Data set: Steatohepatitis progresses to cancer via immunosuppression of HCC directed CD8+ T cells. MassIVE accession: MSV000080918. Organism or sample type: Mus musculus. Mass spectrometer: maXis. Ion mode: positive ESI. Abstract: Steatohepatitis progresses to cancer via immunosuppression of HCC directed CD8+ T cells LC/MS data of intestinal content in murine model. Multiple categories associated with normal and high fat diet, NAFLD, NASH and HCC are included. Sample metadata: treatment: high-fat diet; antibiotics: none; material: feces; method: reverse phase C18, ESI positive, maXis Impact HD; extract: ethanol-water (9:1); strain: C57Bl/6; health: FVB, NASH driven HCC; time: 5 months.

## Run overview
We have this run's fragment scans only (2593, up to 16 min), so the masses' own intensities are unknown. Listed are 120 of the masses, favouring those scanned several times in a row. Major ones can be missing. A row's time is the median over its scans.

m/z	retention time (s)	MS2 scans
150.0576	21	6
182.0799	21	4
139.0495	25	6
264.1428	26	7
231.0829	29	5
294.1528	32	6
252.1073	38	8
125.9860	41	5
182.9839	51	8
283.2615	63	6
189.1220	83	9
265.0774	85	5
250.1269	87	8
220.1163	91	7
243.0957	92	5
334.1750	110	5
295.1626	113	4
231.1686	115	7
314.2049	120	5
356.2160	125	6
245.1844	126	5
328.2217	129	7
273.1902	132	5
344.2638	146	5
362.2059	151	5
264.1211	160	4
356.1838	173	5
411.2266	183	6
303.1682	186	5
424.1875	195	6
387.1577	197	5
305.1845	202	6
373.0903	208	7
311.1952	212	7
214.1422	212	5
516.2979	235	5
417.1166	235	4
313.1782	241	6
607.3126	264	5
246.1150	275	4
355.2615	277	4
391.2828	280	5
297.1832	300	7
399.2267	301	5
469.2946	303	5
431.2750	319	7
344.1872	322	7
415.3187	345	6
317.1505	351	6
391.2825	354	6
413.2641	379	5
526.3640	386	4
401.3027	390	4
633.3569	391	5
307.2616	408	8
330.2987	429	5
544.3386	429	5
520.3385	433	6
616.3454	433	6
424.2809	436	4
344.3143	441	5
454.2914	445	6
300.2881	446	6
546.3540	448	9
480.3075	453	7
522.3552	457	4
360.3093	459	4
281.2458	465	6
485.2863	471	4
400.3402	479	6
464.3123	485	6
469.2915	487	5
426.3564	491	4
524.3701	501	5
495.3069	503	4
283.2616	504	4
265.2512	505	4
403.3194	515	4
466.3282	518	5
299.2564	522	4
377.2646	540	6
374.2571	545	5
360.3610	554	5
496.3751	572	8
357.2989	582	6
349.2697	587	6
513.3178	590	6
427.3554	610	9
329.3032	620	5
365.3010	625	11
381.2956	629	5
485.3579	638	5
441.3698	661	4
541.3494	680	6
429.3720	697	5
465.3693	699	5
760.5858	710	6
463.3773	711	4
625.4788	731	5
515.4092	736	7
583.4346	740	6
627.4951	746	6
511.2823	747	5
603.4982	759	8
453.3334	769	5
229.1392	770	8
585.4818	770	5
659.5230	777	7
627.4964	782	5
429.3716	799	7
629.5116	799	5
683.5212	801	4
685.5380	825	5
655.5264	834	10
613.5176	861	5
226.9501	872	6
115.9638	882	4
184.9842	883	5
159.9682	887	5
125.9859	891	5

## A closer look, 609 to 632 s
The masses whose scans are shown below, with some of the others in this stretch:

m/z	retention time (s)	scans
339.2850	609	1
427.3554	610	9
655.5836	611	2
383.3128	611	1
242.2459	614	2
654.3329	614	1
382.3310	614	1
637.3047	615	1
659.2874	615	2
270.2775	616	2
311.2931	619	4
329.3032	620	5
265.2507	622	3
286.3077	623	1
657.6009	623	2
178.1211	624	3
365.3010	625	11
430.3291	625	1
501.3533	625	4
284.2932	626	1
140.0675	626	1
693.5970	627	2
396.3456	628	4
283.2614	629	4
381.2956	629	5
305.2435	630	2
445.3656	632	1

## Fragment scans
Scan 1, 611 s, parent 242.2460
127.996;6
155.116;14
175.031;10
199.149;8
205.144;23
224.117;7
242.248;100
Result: Best ion formula, uncertain: C15H32NO+. A better scan would help confirm this.

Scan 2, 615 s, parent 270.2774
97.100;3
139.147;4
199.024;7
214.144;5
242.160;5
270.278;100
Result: Best ion formula, uncertain: C17H36NO+. A better scan would help confirm this.

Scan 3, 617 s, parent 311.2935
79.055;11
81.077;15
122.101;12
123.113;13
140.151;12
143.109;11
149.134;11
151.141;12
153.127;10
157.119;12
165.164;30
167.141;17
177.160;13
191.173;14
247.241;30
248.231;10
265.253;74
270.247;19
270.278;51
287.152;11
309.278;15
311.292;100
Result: Likely the lipid FA 18:1 ethyl ester (C20H38O2, [M+H]+).

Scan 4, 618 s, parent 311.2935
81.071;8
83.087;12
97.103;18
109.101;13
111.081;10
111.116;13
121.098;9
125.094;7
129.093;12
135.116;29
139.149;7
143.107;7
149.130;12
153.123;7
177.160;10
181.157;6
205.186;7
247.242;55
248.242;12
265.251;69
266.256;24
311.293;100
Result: Ion C20H39O2+, likely [M+H]+ of C20H38O2; structure open. Likely class: Fatty Acyls.
Assigned peaks:
  81.071: C6H9+
  109.101: C8H13+
  111.081: C7H11O+
  111.116: C8H15+
  125.094: C8H13O+
  135.116: C10H15+
  143.107: C8H15O2+
  149.130: C11H17+
  181.157: C12H21O+
  247.242: C18H31+
  265.251: C18H33O+
  311.293: C20H39O2+ precursor

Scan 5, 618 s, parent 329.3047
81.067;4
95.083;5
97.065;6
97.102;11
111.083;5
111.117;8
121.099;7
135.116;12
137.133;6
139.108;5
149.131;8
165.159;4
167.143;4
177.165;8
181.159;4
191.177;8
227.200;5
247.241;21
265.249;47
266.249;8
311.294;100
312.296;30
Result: Ion C20H41O3+, likely [M+H]+ of C20H40O3; structure open. Likely class: Fatty Acyls.
Assigned peaks:
  95.083: C7H11+
  97.065: C6H9O+
  97.102: C7H13+
  111.117: C8H15+
  121.099: C9H13+
  135.116: C10H15+
  137.133: C10H17+
  149.131: C11H17+
  167.143: C11H19O+
  227.200: C14H27O2+
  247.241: C18H31+
  265.249: C18H33O+
  311.294: C20H39O2+
Structure candidates for C20H40O3 [M+H]+, most likely first:
  ethyl 12-hydroxyoctadecanoate, CCCCCCC(O)CCCCCCCCCCC(=O)OCC 0.09
  ethyl 10-hydroxyoctadecanoate, CCCCCCCCC(O)CCCCCCCCC(=O)OCC 0.07
  ethyl 9-hydroxyoctadecanoate, CCCCCCCCCC(O)CCCCCCCC(=O)OCC 0.06
  none of these 0.78

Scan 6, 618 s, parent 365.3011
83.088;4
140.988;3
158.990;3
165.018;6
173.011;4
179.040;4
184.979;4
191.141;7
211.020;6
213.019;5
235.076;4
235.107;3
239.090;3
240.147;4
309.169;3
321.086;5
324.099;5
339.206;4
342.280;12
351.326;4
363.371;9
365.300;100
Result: Best ion formula, uncertain: C21H42NaO3+. A better scan would help confirm this.

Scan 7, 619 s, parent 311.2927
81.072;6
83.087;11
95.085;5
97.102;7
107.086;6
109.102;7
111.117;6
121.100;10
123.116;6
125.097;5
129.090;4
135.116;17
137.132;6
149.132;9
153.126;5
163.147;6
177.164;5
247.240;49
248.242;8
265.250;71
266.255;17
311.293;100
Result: Elutes with scan 5, and the two masses fit one molecule, C20H40O3, as [M+H]+ there and [M+H-H2O]+ here. From this scan alone: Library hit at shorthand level: FA 18:1 ethyl ester | C20H38O2 | [M+H]+. The chain is known only by its carbons and double bonds.
Assigned peaks:
  83.087: C6H11+
  95.085: C7H11+
  97.102: C7H13+
  107.086: C8H11+
  109.102: C8H13+
  111.117: C8H15+
  121.100: C9H13+
  123.116: C9H15+
  125.097: C8H13O+
  129.090: C7H13O2+
  135.116: C10H15+
  137.132: C10H17+
  149.132: C11H17+
  153.126: C10H17O+
  163.147: C12H19+
  247.240: C18H31+
  265.250: C18H33O+
  311.293: C20H39O2+ precursor

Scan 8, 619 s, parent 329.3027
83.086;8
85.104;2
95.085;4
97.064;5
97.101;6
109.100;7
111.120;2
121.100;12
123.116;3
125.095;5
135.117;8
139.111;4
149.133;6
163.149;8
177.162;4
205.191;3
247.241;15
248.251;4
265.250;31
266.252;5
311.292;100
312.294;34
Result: Ion C20H41O3+, likely [M+H]+ of C20H40O3; structure open. Likely class: Fatty Acyls.
Assigned peaks:
  83.086: C6H11+
  97.064: C6H9O+
  97.101: C7H13+
  109.100: C8H13+
  121.100: C9H13+
  125.095: C8H13O+
  135.117: C10H15+
  139.111: C9H15O+
  247.241: C18H31+
  265.250: C18H33O+
  311.292: C20H39O2+
Structure candidates for C20H40O3 [M+H]+, most likely first:
  ethyl 12-hydroxyoctadecanoate, CCCCCCC(O)CCCCCCCCCCC(=O)OCC 0.09
  ethyl 10-hydroxyoctadecanoate, CCCCCCCCC(O)CCCCCCCCC(=O)OCC 0.07
  ethyl 9-hydroxyoctadecanoate, CCCCCCCCCC(O)CCCCCCCC(=O)OCC 0.06
  none of these 0.78

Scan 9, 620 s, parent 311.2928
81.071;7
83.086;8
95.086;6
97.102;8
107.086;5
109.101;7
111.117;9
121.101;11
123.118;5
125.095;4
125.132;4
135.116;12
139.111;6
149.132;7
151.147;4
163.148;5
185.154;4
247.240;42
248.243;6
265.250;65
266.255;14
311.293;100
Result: Appears at about the same time as scan 5, and the two masses fit one molecule, C20H40O3, as [M+H]+ there and [M+H-H2O]+ here. From this scan alone: [M+H]+ of FA 18:1 ethyl ester, C20H38O2; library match, given at the level the spectrum supports. The chain is known only by its carbons and double bonds.
Assigned peaks:
  83.086: C6H11+
  95.086: C7H11+
  97.102: C7H13+
  107.086: C8H11+
  109.101: C8H13+
  111.117: C8H15+
  121.101: C9H13+
  123.118: C9H15+
  125.095: C8H13O+
  125.132: C9H17+
  135.116: C10H15+
  139.111: C9H15O+
  149.132: C11H17+
  151.147: C11H19+
  163.148: C12H19+
  185.154: C11H21O2+
  247.240: C18H31+
  265.250: C18H33O+
  311.293: C20H39O2+ precursor

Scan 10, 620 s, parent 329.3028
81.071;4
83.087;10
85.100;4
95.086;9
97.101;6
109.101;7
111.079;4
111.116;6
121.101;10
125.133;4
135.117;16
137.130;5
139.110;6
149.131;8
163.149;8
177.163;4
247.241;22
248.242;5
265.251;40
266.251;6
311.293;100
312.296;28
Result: Ion C20H41O3+, likely [M+H]+ of C20H40O3; structure open. Likely class: Fatty Acyls.
Assigned peaks:
  81.071: C6H9+
  95.086: C7H11+
  97.101: C7H13+
  109.101: C8H13+
  111.116: C8H15+
  121.101: C9H13+
  125.133: C9H17+
  135.117: C10H15+
  137.130: C10H17+
  139.110: C9H15O+
  149.131: C11H17+
  177.163: C13H21+
  247.241: C18H31+
  265.251: C18H33O+
  311.293: C20H39O2+
Structure candidates for C20H40O3 [M+H]+, most likely first:
  ethyl 12-hydroxyoctadecanoate, CCCCCCC(O)CCCCCCCCCCC(=O)OCC 0.09
  ethyl 10-hydroxyoctadecanoate, CCCCCCCCC(O)CCCCCCCCC(=O)OCC 0.07
  ethyl 9-hydroxyoctadecanoate, CCCCCCCCCC(O)CCCCCCCC(=O)OCC 0.06
  none of these 0.78

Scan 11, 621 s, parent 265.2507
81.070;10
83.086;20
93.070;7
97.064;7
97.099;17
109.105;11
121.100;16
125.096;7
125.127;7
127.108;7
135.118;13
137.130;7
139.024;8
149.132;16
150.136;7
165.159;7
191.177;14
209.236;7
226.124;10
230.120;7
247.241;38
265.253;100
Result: The ion is C18H33O+. Likely class: Fatty Acyls.
Assigned peaks:
  81.070: C6H9+
  83.086: C6H11+
  93.070: C7H9+
  97.064: C6H9O+
  97.099: C7H13+
  121.100: C9H13+
  125.096: C8H13O+
  137.130: C10H17+
  149.132: C11H17+
  191.177: C14H23+
  247.241: C18H31+
  265.253: C18H33O+ precursor

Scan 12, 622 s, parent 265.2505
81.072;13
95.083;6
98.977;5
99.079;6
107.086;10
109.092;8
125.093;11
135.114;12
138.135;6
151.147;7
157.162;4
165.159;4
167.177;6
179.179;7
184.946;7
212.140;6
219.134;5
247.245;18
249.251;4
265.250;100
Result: The ion is C18H33O+. A better scan would help confirm this.

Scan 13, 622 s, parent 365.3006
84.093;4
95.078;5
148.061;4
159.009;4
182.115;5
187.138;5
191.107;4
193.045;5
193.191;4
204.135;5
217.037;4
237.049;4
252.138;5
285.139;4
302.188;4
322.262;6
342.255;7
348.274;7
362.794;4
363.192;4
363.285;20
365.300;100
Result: Best ion formula, uncertain: C23H41O3+. A better scan would help confirm this.

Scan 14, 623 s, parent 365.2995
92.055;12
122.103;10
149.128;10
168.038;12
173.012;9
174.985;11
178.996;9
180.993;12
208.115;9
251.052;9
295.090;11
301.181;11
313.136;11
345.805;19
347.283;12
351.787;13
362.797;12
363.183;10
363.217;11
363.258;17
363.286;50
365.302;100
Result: Best ion formula, uncertain: C21H42NaO3+. A better scan would help confirm this.

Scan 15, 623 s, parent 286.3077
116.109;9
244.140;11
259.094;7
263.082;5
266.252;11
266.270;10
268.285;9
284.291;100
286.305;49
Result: The ion is C18H40NO+. A better scan would help confirm this. Some main peaks are unassigned, so the spectrum may be mixed.

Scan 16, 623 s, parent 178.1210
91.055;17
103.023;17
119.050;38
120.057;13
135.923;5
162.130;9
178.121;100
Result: The ion is C11H16NO+.
Assigned peaks:
  91.055: C7H7+
  119.050: C8H7O+
  178.121: C11H16NO+ precursor

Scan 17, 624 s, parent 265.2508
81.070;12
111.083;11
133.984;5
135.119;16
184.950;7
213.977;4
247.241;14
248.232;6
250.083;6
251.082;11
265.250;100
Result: The ion is C18H33O+. A better scan would help confirm this.

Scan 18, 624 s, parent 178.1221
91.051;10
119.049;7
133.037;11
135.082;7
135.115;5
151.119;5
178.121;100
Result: Best ion formula, uncertain: C11H16NO+.

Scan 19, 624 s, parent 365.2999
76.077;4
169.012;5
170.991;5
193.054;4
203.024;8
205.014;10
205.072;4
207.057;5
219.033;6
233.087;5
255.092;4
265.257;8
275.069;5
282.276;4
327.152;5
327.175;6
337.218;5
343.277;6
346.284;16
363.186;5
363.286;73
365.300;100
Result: The ion is C21H42NaO3+. This ion alone may not settle the call.

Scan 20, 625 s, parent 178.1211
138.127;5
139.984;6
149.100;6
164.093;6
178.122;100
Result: Best ion formula, uncertain: C11H16NO+. A better scan would help confirm this.

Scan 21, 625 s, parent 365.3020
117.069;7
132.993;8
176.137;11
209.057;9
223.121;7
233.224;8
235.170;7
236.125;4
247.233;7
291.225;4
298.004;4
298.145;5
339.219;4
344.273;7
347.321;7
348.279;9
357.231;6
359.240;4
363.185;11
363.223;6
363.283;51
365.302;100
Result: Best ion formula, uncertain: C23H41O3+. A better scan would help confirm this.

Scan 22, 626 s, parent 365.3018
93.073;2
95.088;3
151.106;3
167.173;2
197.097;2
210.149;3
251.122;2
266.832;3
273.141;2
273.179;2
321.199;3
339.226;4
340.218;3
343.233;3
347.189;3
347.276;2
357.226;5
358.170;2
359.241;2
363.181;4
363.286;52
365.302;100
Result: Best ion formula, uncertain: C23H41O3+. A better scan would help confirm this.

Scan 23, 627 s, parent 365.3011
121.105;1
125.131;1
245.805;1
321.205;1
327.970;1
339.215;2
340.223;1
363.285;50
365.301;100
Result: The ion is C21H42NaO3+. This ion alone may not settle the call.

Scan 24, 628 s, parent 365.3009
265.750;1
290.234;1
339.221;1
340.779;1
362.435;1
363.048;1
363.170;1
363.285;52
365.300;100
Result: The ion is C21H42NaO3+. This ion alone may not settle the call.

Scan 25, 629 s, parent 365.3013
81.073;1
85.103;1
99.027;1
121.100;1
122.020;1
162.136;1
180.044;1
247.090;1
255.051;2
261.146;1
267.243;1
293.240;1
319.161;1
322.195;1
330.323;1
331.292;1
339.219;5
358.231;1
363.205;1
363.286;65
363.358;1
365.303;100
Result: The ion is C21H42NaO3+. This ion alone may not settle the call.

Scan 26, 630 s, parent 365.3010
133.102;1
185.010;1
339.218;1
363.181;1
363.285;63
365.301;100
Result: Ion C21H42NaO3+, likely [M+Na]+ of C21H42O3; structure open.

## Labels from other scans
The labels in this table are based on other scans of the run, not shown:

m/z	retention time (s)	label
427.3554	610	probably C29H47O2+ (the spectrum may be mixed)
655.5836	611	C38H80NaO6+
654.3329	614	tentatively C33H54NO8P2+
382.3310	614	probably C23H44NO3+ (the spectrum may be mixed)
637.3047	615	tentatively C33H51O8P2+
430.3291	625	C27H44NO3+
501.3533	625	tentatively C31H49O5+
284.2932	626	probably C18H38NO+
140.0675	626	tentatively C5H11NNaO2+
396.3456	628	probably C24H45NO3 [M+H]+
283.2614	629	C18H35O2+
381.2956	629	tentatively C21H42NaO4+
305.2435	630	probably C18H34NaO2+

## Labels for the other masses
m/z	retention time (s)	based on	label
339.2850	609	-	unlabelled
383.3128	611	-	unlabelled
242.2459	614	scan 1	tentatively C15H32NO+
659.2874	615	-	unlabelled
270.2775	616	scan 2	tentatively C17H36NO+
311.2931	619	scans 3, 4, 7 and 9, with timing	likely FA 18:1 ethyl ester, C20H38O2 [M+H]+, though it may just be [M+H-H2O]+ of the molecule that gives 329.3032 (C20H40O3)
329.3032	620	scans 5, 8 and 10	probably C20H40O3 [M+H]+
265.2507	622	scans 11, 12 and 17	C18H33O+
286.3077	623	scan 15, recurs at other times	probably C18H40NO+ (the spectrum may be mixed) (perhaps background, or a peak's tail)
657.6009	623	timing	probably [2M+H]+ of the molecule that gives 329.3032 (C20H40O3)
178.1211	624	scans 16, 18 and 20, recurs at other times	C11H16NO+ (perhaps background, or a peak's tail)
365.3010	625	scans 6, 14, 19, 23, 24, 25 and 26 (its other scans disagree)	probably C21H42O3 [M+Na]+
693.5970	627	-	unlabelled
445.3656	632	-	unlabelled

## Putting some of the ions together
- At 620 s, 2 masses probably come from one molecule, C20H40O3: 329.3032 [M+H]+ and 657.6009 [2M+H]+.